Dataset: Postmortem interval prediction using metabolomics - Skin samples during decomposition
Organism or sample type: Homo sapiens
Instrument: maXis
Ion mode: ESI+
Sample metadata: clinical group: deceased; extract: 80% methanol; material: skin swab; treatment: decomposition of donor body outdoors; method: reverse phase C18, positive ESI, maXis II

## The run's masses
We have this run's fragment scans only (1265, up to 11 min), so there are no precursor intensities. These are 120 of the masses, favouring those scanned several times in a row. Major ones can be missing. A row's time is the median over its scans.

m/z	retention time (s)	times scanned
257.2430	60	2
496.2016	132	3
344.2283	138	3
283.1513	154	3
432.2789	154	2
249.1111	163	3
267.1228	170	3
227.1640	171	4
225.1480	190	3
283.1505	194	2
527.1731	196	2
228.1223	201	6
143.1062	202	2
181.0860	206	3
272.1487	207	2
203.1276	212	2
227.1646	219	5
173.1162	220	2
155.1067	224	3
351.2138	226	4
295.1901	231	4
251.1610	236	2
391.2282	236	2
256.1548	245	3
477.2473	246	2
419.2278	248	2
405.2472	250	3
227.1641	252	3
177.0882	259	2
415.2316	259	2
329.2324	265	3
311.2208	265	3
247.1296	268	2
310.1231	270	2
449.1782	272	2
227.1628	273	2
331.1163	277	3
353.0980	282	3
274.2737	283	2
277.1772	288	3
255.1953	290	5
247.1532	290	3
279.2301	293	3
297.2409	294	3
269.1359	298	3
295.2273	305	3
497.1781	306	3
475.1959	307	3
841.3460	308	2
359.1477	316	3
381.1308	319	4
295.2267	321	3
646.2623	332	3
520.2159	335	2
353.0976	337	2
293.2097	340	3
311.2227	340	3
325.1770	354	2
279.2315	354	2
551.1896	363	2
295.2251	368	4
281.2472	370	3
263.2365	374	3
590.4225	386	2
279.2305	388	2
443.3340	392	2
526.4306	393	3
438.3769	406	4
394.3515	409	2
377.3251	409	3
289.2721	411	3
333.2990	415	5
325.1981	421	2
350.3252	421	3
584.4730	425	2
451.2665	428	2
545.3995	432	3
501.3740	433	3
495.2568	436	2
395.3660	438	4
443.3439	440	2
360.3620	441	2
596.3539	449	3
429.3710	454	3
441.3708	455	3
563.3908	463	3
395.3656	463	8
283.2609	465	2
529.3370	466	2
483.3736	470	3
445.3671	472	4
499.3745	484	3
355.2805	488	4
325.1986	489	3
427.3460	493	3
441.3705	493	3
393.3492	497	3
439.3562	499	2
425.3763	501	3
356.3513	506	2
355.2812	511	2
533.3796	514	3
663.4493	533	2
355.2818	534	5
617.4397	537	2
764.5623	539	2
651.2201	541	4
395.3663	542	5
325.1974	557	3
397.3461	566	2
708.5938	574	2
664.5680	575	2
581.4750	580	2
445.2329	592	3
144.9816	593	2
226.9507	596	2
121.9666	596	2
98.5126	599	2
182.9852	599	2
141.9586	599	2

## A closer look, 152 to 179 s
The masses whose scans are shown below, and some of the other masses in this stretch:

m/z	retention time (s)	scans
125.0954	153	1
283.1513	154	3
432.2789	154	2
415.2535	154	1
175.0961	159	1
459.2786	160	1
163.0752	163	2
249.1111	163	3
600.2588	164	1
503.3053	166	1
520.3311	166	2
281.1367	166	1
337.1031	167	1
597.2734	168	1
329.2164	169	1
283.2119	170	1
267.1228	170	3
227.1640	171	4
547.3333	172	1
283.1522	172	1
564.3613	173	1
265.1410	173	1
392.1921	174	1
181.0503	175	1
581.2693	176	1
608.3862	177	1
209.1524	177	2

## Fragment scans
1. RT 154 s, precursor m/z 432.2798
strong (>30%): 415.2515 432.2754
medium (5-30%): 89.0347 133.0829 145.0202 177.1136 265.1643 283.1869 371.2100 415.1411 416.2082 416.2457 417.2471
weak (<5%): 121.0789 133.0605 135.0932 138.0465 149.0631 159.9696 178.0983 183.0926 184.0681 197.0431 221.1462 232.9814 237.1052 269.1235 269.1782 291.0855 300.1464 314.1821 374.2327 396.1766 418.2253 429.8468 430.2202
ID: The ion is C18H42NO10+. This ion alone may not settle the call.
Peak assignments:
- 177.1136 C8H17O4+
- 415.2515 C18H39O10+ loss of NH3
- 416.2457 C17H38NO10+ loss of CH4

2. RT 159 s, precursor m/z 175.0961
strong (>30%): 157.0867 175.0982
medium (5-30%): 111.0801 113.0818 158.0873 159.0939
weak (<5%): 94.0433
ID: Likely formula C8H14O4 ([M+H]+, ion C8H15O4+).
Candidates for C8H14O4 [M+H]+, with the chance of each:
- Suberic acid, O=C(O)CCCCCCC(=O)O 12%
- not listed 88%
Peak assignments:
- 111.0801 C7H11O+ loss of CH2O2 + H2O
- 157.0867 C8H13O3+ loss of H2O
- 175.0982 precursor

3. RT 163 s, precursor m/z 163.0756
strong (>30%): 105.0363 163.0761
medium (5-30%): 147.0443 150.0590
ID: The ion is C10H11O2+. A better scan would help confirm this.

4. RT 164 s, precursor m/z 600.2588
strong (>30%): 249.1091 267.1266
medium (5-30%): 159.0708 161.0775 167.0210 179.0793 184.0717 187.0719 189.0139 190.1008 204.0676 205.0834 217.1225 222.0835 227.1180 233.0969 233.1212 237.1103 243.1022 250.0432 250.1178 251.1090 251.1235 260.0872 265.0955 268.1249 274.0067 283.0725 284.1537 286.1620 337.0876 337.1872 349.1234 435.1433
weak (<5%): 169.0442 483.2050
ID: Best ion formula, uncertain: C28H42NO13+. Much of the strong signal is not assigned to this ion.

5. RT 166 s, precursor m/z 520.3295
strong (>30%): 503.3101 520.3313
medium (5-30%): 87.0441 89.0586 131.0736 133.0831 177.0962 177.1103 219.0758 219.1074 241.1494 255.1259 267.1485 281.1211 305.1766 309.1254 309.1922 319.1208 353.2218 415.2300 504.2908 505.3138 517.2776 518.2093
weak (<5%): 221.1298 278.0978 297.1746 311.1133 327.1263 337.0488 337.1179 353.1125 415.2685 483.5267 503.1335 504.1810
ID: Tentatively undecaethylene glycol, OCCOCCOCCOCCOCCOCCOCCOCCOCCOCCOCCO or a related isomer (C22H46O12, [M+NH4]+).
Candidates for C22H46O12 [M+NH4]+, with the chance of each:
- undecaethylene glycol, OCCOCCOCCOCCOCCOCCOCCOCCOCCOCCOCCO 43%
- not listed 57%
Peak assignments:
- 87.0441 C4H7O2+
- 89.0586 C4H9O2+
- 177.1103 C8H17O4+
- 281.1211 C11H21O8+
- 319.1208 C10H23O11+
- 503.3101 C22H47O12+ loss of NH3
- 520.3313 precursor

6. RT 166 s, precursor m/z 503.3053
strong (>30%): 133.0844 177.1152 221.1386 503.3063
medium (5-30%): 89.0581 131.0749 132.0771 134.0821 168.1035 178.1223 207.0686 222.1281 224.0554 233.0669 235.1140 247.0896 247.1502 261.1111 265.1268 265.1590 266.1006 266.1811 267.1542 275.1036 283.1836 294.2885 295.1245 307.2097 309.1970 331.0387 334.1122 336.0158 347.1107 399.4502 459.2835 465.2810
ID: Appears at about the same time as scan 5, and together they fit one molecule, C22H46O12, as [M+NH4]+ there and [M+H]+ here. The ion is then C22H47O12+.

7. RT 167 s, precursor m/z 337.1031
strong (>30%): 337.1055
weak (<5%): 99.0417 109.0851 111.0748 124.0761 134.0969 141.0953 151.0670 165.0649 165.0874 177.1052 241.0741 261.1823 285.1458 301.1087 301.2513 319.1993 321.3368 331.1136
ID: The ion is C18H18NaO5+. This ion alone may not settle the call.

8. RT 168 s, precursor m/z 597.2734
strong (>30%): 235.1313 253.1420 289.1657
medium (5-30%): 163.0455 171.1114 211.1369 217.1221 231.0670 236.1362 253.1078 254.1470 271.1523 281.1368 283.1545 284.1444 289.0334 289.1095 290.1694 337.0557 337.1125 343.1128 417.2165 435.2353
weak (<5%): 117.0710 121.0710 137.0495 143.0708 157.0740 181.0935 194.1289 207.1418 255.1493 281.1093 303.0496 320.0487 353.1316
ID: Likely formula C26H44O15 ([M+H]+, ion C26H45O15+).
Peak assignments:
- 117.0710 C9H9+
- 143.0708 C7H11O3+
- 217.1221 C14H17O2+
- 231.0670 C13H11O4+
- 235.1313 C14H19O3+
- 253.1078 C13H17O5+
- 253.1420 C14H21O4+
- 271.1523 C14H23O5+
- 281.1368 C15H21O5+
- 283.1545 C15H23O5+
- 289.0334 C14H9O7+
- 289.1095 C16H17O5+
- 289.1657 C14H25O6+
- 303.0496 C15H11O7+
- 337.1125 C13H21O10+
- 417.2165 C20H33O9+ loss of C6H12O6
- 435.2353 C24H35O7+

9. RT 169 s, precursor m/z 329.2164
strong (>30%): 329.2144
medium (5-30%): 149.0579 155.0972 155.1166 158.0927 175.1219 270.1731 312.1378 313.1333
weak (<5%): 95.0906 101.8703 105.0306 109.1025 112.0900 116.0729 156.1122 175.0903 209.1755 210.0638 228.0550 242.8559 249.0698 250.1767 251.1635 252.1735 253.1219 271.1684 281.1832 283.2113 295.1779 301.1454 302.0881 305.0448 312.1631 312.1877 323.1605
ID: Neutral losses: CH2O2 to 283.2113. Small ions: 109.1025 C8H13+. No confident formula. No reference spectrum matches.

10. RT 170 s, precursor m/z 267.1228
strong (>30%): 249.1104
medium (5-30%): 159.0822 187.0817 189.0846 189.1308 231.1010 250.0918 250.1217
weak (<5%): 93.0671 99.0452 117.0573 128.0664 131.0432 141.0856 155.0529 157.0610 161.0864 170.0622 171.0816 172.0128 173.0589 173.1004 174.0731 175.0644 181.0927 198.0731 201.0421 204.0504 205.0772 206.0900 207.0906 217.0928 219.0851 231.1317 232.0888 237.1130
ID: Best ion formula, uncertain: C14H19O5+.
Peak assignments:
- 99.0452 C5H7O2+ loss of C9H12O3
- 159.0822 C11H11O+ loss of C3H8O4
- 231.1010 C14H15O3+ loss of 2 H2O
- 249.1104 C14H17O4+ loss of H2O

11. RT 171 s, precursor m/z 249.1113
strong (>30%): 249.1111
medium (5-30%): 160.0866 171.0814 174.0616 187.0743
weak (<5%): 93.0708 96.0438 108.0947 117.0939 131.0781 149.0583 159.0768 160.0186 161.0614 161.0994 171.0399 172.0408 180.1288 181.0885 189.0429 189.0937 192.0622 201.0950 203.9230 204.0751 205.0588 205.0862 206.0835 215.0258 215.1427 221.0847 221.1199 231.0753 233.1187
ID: Best ion formula, uncertain: C14H17O4+. A better scan would help confirm this.

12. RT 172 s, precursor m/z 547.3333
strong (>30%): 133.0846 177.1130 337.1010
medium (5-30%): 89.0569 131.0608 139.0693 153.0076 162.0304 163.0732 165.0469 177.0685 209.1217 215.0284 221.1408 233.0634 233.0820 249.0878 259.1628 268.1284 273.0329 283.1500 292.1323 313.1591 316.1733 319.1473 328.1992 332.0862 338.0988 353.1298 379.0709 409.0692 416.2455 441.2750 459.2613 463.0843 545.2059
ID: Tentatively dodecaethylene glycol, OCCOCCOCCOCCOCCOCCOCCOCCOCCOCCOCCOCCO (C24H50O13, [M+H]+). Class: Organooxygen compounds. A better scan would help confirm this.
Candidates for C24H50O13 [M+H]+, with the chance of each:
- dodecaethylene glycol, OCCOCCOCCOCCOCCOCCOCCOCCOCCOCCOCCOCCO 55%
- not listed 45%
Peak assignments:
- 133.0846 C6H13O3+
- 177.0685 C14H9+
- 177.1130 C8H17O4+
- 221.1408 C10H21O5+
- 233.0634 C9H13O7+
- 233.0820 C13H13O4+
- 283.1500 C22H19+
- 337.1010 C9H21O13+
- 459.2613 C23H39O9+

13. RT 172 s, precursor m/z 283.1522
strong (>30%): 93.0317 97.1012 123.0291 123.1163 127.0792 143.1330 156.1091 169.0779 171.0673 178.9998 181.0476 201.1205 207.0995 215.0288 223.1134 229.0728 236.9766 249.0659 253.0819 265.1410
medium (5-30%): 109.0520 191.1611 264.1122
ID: Best ion formula, uncertain: C15H23O5+. A better scan would help confirm this.

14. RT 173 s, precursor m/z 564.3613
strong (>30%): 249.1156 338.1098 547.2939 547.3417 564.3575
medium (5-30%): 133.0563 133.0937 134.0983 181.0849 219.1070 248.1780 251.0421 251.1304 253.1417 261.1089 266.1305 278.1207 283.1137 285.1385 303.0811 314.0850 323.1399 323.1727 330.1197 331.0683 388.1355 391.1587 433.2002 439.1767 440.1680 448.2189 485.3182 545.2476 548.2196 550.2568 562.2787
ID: Elutes with scan 12, and together they fit one molecule, C24H50O13, as [M+H]+ there and [M+NH4]+ here. So this ion is probably C24H54NO13+.

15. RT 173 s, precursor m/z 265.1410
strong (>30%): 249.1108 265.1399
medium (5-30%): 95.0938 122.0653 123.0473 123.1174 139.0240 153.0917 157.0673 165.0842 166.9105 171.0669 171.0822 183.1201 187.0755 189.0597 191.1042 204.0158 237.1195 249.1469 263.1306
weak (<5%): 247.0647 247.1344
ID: Candidate ion formulas, none certain: C15H21O4+, score 0.77. Assuming C15H21O4+: fragments: 249.1108 C14H17O4+, 247.1344 C15H19O3+, 187.0755 C12H11O2+, 171.0822 C12H11O+, 171.0669 C8H11O4+, 153.0917 C9H13O2+, 123.1174 C9H15+. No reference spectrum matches.

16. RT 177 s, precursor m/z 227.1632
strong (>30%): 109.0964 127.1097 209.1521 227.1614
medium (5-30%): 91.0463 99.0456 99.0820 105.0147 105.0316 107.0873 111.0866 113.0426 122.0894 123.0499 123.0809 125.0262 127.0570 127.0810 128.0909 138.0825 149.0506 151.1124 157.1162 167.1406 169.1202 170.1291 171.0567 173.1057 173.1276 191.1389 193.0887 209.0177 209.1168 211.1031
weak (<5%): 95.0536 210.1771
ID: Neutral losses: H2O to 209.1521. Small ions: 99.0820 C6H11O+, 99.0456 C5H7O2+. No confident formula. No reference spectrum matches.

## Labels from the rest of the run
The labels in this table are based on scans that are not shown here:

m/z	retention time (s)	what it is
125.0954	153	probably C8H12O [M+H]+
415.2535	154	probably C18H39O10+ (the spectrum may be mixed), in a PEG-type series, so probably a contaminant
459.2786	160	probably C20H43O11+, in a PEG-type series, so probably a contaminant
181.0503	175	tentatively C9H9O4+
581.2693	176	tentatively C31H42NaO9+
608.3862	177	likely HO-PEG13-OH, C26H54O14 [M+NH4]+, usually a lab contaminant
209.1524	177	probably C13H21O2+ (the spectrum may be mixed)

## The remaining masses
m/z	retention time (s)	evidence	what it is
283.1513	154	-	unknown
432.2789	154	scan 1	probably C18H42NO10+
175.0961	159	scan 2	probably C8H14O4 [M+H]+
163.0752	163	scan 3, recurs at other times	probably C10H11O2+ (perhaps background, or a peak's tail)
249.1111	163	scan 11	tentatively C14H17O4+
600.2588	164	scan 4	tentatively C28H42NO13+ (the spectrum may be mixed)
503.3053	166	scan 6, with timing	probably [M+H]+ of the molecule that gives 520.3311 (tentatively undecaethylene glycol or an isomer), usually a lab contaminant
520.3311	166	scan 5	tentatively undecaethylene glycol or an isomer, C22H46O12 [M+NH4]+, usually a lab contaminant
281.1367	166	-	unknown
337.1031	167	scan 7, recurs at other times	probably C18H18NaO5+ (perhaps background, or a peak's tail)
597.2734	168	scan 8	probably C26H44O15 [M+H]+
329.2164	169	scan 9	unknown
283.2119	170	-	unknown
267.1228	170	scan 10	tentatively C14H19O5+
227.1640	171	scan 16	unknown
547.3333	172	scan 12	tentatively dodecaethylene glycol, C24H50O13 [M+H]+, usually a lab contaminant
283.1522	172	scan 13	tentatively C15H23O5+
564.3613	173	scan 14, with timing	probably [M+NH4]+ of the molecule that gives 547.3333 (tentatively dodecaethylene glycol), usually a lab contaminant
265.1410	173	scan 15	unknown
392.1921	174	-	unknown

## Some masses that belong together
- At 166 s, 2 masses probably come from one molecule, tentatively undecaethylene glycol or an isomer (C22H46O12), usually a lab contaminant: 520.3311 [M+NH4]+ and 503.3053 [M+H]+.
- At 172 s, 2 masses probably come from one molecule, tentatively dodecaethylene glycol (C24H50O13), usually a lab contaminant: 547.3333 [M+H]+ and 564.3613 [M+NH4]+.